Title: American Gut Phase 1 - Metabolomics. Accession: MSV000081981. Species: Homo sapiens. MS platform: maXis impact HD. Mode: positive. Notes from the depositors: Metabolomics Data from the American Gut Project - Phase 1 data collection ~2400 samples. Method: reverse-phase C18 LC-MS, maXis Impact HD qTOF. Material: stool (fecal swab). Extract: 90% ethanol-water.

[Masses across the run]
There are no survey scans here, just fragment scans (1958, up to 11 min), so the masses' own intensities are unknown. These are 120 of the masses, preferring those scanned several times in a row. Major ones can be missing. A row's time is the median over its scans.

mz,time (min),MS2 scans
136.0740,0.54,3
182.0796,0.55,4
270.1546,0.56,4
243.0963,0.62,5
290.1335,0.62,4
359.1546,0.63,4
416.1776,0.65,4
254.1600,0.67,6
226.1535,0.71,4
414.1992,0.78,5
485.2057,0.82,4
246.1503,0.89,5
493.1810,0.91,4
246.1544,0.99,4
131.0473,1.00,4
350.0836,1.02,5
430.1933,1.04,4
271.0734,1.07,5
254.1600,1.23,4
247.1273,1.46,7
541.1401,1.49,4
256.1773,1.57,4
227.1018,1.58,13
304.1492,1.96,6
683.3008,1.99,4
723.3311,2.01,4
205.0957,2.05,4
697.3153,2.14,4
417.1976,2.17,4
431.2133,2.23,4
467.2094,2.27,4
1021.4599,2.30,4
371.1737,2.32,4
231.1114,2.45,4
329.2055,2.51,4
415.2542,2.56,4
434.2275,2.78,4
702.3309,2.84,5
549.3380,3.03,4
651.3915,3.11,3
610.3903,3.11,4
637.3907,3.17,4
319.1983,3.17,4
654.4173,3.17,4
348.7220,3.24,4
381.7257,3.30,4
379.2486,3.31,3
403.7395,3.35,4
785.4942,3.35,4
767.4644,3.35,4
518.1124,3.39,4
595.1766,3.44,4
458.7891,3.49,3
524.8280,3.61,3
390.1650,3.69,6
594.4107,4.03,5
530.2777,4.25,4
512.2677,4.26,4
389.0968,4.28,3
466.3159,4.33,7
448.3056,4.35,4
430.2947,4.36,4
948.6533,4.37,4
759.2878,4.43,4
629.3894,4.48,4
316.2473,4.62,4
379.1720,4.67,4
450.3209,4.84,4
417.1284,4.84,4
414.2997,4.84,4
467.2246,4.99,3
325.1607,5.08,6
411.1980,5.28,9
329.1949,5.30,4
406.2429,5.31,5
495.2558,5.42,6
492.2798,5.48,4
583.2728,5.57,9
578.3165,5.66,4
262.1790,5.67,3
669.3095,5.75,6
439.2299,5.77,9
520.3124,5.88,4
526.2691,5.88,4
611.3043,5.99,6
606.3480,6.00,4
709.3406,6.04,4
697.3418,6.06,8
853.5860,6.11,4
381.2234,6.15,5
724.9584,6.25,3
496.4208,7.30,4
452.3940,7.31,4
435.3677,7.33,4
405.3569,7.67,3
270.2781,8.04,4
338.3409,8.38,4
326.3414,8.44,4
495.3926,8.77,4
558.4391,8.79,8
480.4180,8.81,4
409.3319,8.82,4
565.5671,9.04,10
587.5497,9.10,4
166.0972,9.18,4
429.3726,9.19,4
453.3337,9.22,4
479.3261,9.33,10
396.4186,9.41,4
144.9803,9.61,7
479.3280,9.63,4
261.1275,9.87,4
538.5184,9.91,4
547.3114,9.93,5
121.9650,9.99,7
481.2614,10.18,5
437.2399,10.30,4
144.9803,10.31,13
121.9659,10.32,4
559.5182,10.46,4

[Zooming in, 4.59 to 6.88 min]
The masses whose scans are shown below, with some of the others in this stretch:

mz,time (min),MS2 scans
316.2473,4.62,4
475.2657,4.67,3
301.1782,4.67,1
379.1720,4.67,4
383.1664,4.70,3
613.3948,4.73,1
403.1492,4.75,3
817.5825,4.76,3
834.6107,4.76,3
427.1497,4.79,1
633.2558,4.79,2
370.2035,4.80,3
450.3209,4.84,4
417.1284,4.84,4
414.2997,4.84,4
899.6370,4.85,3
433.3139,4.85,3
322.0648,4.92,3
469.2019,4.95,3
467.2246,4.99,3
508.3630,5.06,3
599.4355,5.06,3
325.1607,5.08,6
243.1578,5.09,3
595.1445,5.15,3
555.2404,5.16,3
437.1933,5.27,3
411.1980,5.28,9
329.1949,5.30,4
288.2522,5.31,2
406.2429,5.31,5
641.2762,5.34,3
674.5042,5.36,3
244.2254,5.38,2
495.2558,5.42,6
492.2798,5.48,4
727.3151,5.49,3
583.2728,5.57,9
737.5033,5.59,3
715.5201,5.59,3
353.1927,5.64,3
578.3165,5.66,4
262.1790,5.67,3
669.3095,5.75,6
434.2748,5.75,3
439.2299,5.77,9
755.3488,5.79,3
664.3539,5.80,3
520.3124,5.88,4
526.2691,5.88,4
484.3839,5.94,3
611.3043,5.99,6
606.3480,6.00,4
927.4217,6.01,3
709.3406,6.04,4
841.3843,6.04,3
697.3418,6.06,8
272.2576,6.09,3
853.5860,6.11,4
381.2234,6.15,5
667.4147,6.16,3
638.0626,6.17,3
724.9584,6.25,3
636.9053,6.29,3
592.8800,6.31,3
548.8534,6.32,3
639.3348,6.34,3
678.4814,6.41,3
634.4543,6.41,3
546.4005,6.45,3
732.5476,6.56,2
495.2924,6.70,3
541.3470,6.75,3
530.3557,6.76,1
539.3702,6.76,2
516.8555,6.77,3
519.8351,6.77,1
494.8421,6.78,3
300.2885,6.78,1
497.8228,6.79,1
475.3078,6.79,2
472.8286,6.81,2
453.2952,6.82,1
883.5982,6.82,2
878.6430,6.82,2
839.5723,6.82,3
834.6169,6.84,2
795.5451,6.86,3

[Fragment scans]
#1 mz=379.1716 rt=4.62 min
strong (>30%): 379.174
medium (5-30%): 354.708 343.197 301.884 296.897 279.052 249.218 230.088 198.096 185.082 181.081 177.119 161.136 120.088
Best ion formula, uncertain: C20H27O7+. This scan alone may not settle the call.

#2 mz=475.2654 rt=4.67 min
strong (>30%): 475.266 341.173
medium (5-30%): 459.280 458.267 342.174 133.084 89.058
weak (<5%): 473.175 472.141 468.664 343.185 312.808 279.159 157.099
Best ion formula, uncertain: C22H39N2O9+. This ion alone may not settle the call. Estimated probability 0.51.
Assigned peaks:
475.266 precursor
341.173 C21H25O4+
279.159 C16H23O4+
157.099 C12H13+
133.084 C6H13O3+
89.058 C4H9O2+

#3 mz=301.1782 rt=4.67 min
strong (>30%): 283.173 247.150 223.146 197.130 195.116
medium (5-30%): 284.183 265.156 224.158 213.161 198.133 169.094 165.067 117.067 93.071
Best ion formula, uncertain: C19H25O3+. Estimated probability 0.81.
Assigned peaks:
265.156 C19H21O+
223.146 C17H19+
213.161 C16H21+
197.130 C15H17+
195.116 C15H15+
165.067 C13H9+
117.067 C9H9+
93.071 C7H9+
Chance of each structure for C19H24O3 [M+H]+:
19% Cc1ccc2c(c1)C=CC(C)C2CCC1CC(O)CC(=O)O1
81% none of these

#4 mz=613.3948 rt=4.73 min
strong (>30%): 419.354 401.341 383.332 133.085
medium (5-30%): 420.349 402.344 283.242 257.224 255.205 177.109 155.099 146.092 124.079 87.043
Best ion formula, uncertain: C33H57O10+. Estimated probability 0.67.
Assigned peaks:
401.341 C27H45O2+
383.332 C27H43O+
283.242 C21H31+
257.224 C19H29+
177.109 C8H17O4+
133.085 C6H13O3+
87.043 C4H7O2+

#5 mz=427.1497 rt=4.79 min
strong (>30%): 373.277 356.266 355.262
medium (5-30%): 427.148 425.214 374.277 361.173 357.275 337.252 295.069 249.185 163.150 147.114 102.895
Best ion formula, uncertain: C20H24N2NaO7+. This ion alone may not settle the call. Much of the strong signal is not assigned to this ion.

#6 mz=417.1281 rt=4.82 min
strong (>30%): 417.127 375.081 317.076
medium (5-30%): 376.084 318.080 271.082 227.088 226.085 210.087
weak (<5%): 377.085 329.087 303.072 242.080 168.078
Neutral losses: C3H6 to 375.081. Tentative formulas, best first: C20H21N2O8+ 0.12. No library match.

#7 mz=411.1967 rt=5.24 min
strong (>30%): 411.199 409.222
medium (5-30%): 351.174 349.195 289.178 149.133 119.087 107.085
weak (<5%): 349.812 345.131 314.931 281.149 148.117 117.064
Ion formula C19H32NaO8+; adduct and structure open. This scan alone may not settle the call.

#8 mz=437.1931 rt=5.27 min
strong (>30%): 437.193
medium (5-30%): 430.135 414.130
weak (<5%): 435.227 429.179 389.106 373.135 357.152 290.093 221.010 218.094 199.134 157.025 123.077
Best ion formula, uncertain: C24H30NaO6+. This scan alone may not settle the call.

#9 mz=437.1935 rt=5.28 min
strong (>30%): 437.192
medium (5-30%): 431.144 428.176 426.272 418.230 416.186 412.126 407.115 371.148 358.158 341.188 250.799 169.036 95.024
Best ion formula, uncertain: C24H30NaO6+. This scan alone may not settle the call.

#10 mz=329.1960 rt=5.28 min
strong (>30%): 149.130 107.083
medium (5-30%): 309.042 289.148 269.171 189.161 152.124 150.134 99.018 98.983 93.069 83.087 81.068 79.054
Ion C17H29O6+, likely [M+H]+ of C17H28O6; structure open. Estimated probability 0.85. Likely class: Carboxylic acids and derivatives.
Assigned peaks:
269.171 C15H25O4+
189.161 C14H21+
149.130 C11H17+
107.083 C8H11+
93.069 C7H9+
81.068 C6H9+
79.054 C6H7+

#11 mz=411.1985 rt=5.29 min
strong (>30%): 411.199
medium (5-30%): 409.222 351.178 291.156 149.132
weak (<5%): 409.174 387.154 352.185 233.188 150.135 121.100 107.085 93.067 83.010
Ion C19H32NaO8+, likely [M+Na]+ of C19H32O8; structure open. Estimated probability 0.95. Likely class: Carboxylic acids and derivatives.
Assigned peaks:
411.199 precursor
149.132 C11H17+
107.085 C8H11+

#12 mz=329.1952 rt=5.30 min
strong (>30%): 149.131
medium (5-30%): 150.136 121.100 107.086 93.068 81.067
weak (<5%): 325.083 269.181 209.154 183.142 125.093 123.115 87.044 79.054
Ion C17H29O6+, likely [M+H]+ of C17H28O6; structure open. Estimated probability 0.87. Likely class: Carboxylic acids and derivatives.
Assigned peaks:
209.154 C13H21O2+
149.131 C11H17+
121.100 C9H13+
107.086 C8H11+
93.068 C7H9+
81.067 C6H9+

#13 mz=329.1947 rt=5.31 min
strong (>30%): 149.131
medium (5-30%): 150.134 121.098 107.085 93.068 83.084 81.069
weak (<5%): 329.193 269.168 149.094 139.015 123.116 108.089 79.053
Ion C17H29O6+, likely [M+H]+ of C17H28O6; structure open. Estimated probability 0.88. Likely class: Carboxylic acids and derivatives.
Assigned peaks:
329.193 precursor
149.131 C11H17+
107.085 C8H11+
93.068 C7H9+
83.084 C6H11+
81.069 C6H9+
79.053 C6H7+

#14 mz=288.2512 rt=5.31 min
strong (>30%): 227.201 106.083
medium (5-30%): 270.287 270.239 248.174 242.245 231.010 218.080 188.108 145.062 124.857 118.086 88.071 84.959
Ion formula C16H34NO3+; adduct and structure open. This scan alone may not settle the call. Much of the strong signal is not assigned to this ion.

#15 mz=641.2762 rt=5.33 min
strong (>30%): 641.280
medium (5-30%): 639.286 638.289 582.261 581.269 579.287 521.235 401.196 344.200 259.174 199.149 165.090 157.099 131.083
Best ion formula, uncertain: C29H46NaO14+. This scan alone may not settle the call. Estimated probability 0.68.
Assigned peaks:
641.280 precursor
401.196 C16H33O11+
199.149 C15H19+
165.090 C10H13O2+

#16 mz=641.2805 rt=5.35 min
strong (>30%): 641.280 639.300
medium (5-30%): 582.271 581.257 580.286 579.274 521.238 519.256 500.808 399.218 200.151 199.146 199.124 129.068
Best ion formula, uncertain: C29H46NaO14+. This scan alone may not settle the call.

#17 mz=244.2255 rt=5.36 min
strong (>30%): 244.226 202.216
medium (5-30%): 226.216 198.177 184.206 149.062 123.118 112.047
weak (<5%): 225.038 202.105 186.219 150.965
Ion formula C14H30NO2+; adduct and structure open. This scan alone may not settle the call. Estimated probability 0.96.
Assigned peaks:
244.226 precursor
226.216 C14H28NO+
202.216 C12H28NO+
186.219 C12H28N+
184.206 C12H26N+

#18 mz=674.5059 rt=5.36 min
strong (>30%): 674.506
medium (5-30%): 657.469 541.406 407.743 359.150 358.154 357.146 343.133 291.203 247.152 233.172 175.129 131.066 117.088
Best ion formula, uncertain: C33H72NO12+. This scan alone may not settle the call.

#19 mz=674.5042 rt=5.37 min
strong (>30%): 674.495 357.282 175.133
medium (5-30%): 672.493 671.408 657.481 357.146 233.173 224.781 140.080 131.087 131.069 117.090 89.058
Best ion formula, uncertain: C33H72NO12+. This scan alone may not settle the call.

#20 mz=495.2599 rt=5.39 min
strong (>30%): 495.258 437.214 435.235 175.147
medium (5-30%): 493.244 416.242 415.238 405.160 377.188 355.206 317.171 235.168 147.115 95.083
Best ion formula, uncertain: C24H40NaO9+. This scan alone may not settle the call. Estimated probability 0.79.
Assigned peaks:
495.258 precursor
415.238 C23H36NaO5+
377.188 C19H30NaO6+
317.171 C17H26NaO4+
175.147 C13H19+

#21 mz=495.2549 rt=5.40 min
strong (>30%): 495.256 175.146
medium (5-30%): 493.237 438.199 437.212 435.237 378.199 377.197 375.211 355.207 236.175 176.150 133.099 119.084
Best ion formula, uncertain: C24H40NaO9+. This scan alone may not settle the call. Estimated probability 0.80.
Assigned peaks:
495.256 precursor
377.197 C21H29O6+

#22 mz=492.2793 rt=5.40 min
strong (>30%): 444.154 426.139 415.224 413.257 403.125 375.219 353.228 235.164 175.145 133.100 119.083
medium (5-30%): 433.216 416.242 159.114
Ion formula C23H42NO10+; adduct and structure open. This scan alone may not settle the call.

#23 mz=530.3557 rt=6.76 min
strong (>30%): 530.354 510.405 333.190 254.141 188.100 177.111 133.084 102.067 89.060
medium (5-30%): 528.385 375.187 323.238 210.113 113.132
By mass alone: 113.132 C8H17+, 89.060 C4H9O2+. Commonly read as 89.060 (polyethylene glycol unit), though other structures fit. Formula: undetermined. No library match.

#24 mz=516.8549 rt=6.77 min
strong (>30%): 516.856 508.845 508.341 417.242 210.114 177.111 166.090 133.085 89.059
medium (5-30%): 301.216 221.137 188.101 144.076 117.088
By mass alone: 89.059 C4H9O2+. Commonly read as 89.059 (polyethylene glycol unit), though other structures fit. Formula: undetermined. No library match.

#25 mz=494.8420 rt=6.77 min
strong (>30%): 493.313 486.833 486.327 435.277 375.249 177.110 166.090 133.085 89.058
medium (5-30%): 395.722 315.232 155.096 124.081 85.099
By mass alone: 89.058 C4H9O2+, 85.099 C6H13+. Commonly read as 89.058 (polyethylene glycol unit), though other structures fit. Formula: undetermined. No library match.

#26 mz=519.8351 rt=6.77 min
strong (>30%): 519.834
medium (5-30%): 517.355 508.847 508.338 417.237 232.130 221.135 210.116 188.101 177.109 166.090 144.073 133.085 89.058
By mass alone: 89.058 C4H9O2+. Commonly read as 89.058 (polyethylene glycol unit), though other structures fit. Formula: undetermined. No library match.

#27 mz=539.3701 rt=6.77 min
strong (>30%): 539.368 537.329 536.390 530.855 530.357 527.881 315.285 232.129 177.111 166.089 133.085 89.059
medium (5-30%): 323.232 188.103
By mass alone: 89.059 C4H9O2+. Commonly read as 89.059 (polyethylene glycol unit), though other structures fit. Formula: undetermined. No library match.

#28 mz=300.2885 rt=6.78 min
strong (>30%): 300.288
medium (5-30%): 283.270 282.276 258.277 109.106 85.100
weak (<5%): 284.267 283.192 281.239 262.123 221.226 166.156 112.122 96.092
Best ion formula, uncertain: C18H38NO2+. Estimated probability 0.87.
Assigned peaks:
300.288 precursor
282.276 C18H36NO+
258.277 C16H36NO+
221.226 C16H29+
85.100 C6H13+

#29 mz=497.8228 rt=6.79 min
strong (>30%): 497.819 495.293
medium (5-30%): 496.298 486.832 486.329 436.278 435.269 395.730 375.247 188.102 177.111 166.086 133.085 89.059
By mass alone: 89.059 C4H9O2+. Commonly read as 89.059 (polyethylene glycol unit), though other structures fit. Formula: undetermined. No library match.

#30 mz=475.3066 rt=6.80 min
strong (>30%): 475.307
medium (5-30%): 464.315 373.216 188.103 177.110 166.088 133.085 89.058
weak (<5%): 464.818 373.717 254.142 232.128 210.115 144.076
Best ion formula, uncertain: C28H43O6+. This scan alone may not settle the call. Estimated probability 0.80.
Assigned peaks:
475.307 precursor
373.216 C26H29O2+

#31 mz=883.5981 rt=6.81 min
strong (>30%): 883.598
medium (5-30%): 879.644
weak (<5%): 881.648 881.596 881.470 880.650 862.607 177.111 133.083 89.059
Best ion formula, uncertain: C43H88NaO16+. This ion alone may not settle the call.

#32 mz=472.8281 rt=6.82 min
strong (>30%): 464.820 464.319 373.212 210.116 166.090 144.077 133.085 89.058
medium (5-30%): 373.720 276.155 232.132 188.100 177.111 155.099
By mass alone: 89.058 C4H9O2+. Commonly read as 89.058 (polyethylene glycol unit), though other structures fit. Formula: undetermined. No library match.

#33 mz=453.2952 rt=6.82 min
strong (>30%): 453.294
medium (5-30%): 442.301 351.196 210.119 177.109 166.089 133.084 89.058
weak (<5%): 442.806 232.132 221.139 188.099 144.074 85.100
By mass alone: 89.058 C4H9O2+, 85.100 C6H13+. Commonly read as 89.058 (polyethylene glycol unit), though other structures fit. Formula: undetermined. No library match.

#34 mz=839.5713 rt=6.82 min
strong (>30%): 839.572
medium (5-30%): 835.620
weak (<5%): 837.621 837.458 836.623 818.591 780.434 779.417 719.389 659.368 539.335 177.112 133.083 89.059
Best ion formula, uncertain: C41H84NaO15+. This ion alone may not settle the call.

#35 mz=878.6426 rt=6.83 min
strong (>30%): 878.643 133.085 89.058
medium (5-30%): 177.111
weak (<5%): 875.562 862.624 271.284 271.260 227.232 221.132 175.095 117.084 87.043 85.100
Best ion formula, uncertain: C43H92NO16+. This scan alone may not settle the call. Estimated probability 0.71.
Assigned peaks:
878.643 precursor
271.260 C17H35O2+
221.132 C17H17+
177.111 C8H17O4+
175.095 C8H15O4+
133.085 C6H13O3+
89.058 C4H9O2+
87.043 C4H7O2+
85.100 C6H13+
Chance of each structure for C43H88O16 [M+NH4]+:
19% CCCCCCCCCCCCCOCCOCCOCCOCCOCCOCCOCCOCCOCCOCCOCCOCCOCCOCCOCCO
81% none of these

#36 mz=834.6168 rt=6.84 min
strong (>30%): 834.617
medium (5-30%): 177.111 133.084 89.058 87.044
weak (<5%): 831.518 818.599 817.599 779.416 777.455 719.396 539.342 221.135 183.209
Best ion formula, uncertain: C41H88NO15+. Estimated probability 0.68.
Assigned peaks:
834.617 precursor
221.135 C10H21O5+
183.209 C13H27+
177.111 C8H17O4+
133.084 C6H13O3+
89.058 C4H9O2+
87.044 C4H7O2+
Chance of each structure for C41H84O15 [M+NH4]+:
32% CCCCCCCCCCCCCOCCOCCOCCOCCOCCOCCOCCOCCOCCOCCOCCOCCOCCOCCO
5% CC(C)CCCCCCCCCCOCCOCCOCCOCCOCCOCCOCCOCCOCCOCCOCCOCCOCCOCCO
63% none of these

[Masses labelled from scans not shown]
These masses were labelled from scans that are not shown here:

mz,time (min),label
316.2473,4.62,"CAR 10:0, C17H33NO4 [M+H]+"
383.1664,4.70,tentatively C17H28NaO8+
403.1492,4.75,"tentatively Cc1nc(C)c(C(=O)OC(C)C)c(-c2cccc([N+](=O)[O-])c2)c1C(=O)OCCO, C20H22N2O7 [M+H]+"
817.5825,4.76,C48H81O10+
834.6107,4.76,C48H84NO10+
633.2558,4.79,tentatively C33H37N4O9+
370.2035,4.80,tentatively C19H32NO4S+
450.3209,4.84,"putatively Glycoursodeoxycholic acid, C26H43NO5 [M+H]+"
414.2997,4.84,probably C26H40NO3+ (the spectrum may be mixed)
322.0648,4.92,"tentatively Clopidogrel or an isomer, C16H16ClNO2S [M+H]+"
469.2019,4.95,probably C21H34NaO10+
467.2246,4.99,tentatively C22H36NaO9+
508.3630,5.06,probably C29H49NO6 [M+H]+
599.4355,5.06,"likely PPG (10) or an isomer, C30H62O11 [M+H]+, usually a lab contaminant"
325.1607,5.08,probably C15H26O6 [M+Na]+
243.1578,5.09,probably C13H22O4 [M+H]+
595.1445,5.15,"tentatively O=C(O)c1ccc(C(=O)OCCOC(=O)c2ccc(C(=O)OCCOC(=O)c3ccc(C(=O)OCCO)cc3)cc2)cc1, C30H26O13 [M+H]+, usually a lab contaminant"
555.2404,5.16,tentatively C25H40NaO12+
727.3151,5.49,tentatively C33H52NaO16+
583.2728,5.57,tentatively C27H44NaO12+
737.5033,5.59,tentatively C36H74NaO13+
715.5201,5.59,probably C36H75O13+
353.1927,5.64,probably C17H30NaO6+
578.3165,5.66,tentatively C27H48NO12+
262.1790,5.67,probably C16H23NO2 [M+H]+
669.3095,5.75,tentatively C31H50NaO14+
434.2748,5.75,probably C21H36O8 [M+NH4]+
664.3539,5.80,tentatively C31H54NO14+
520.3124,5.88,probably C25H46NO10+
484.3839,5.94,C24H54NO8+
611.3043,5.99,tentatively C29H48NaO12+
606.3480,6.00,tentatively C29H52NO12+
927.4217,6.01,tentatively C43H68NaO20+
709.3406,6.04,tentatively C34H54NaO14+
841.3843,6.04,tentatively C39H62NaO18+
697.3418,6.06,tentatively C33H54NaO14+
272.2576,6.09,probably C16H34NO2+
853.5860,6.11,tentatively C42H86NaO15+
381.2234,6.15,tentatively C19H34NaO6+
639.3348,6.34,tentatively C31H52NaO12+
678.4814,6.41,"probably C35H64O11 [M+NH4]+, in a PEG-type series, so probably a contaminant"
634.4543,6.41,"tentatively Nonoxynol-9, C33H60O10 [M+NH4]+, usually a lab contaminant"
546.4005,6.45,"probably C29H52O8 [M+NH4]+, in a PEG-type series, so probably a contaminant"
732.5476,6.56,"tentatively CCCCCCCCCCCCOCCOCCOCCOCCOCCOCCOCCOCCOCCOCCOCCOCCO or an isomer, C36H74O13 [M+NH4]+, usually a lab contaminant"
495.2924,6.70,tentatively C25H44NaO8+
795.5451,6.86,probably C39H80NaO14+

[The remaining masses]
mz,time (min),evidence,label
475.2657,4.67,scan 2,tentatively C22H39N2O9+
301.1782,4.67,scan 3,tentatively C19H25O3+
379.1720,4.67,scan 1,tentatively C20H27O7+
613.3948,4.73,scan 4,tentatively C33H57O10+
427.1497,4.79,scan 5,tentatively C20H24N2NaO7+ (the spectrum may be mixed)
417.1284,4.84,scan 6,unlabelled
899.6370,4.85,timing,probably [2M+H]+ of the molecule that gives 450.3209 (putatively Glycoursodeoxycholic acid)
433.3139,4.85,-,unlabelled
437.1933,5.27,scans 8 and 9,tentatively C24H30NaO6+
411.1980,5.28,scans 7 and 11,probably C19H32O8 [M+Na]+
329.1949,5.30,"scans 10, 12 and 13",probably C17H28O6 [M+H]+
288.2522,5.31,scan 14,probably C16H34NO3+ (the spectrum may be mixed)
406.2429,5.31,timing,probably [M+NH4]+ of the molecule that gives 411.1980 (C19H32O8)
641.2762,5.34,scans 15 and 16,tentatively C29H46NaO14+
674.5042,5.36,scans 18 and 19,tentatively C33H72NO12+
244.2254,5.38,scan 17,probably C14H30NO2+
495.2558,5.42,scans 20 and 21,tentatively C24H40NaO9+
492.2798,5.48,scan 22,probably C23H42NO10+
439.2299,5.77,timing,probably [M+Na]+ of the molecule that gives 434.2748 (C21H36O8)
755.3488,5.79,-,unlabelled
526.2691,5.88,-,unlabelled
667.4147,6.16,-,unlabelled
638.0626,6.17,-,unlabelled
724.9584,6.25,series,"probably a PEG-type polymer or detergent, one of a series 44.026 Da apart in neutral mass"
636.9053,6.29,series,"probably a PEG-type polymer or detergent, one of a series 44.026 Da apart in neutral mass"
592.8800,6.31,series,"probably a PEG-type polymer or detergent, one of a series 44.026 Da apart in neutral mass"
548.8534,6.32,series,"probably a PEG-type polymer or detergent, one of a series 44.026 Da apart in neutral mass"
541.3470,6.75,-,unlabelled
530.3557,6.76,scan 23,unlabelled
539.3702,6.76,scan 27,unlabelled
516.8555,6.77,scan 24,unlabelled
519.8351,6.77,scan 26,unlabelled
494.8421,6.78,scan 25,unlabelled
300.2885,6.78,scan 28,tentatively C18H38NO2+
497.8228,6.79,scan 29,unlabelled
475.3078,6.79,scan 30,tentatively C28H43O6+
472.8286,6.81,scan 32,unlabelled
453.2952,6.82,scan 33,unlabelled
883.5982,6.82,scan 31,tentatively C43H88NaO16+
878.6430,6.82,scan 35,"tentatively C43H92NO16+, in a PEG-type series, so probably a contaminant"
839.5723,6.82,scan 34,tentatively C41H84NaO15+
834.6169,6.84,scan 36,"tentatively C41H88NO15+, in a PEG-type series, so probably a contaminant"

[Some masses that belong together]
- At 4.84 min, 2 masses probably come from one molecule, putatively Glycoursodeoxycholic acid (C26H43NO5): 450.3209 [M+H]+ and 899.6370 [2M+H]+.
- At 5.28 min, 2 masses probably come from one molecule, C19H32O8: 411.1980 [M+Na]+ and 406.2429 [M+NH4]+.
- At 5.75 min, 2 masses probably come from one molecule, C21H36O8: 434.2748 [M+NH4]+ and 439.2299 [M+Na]+.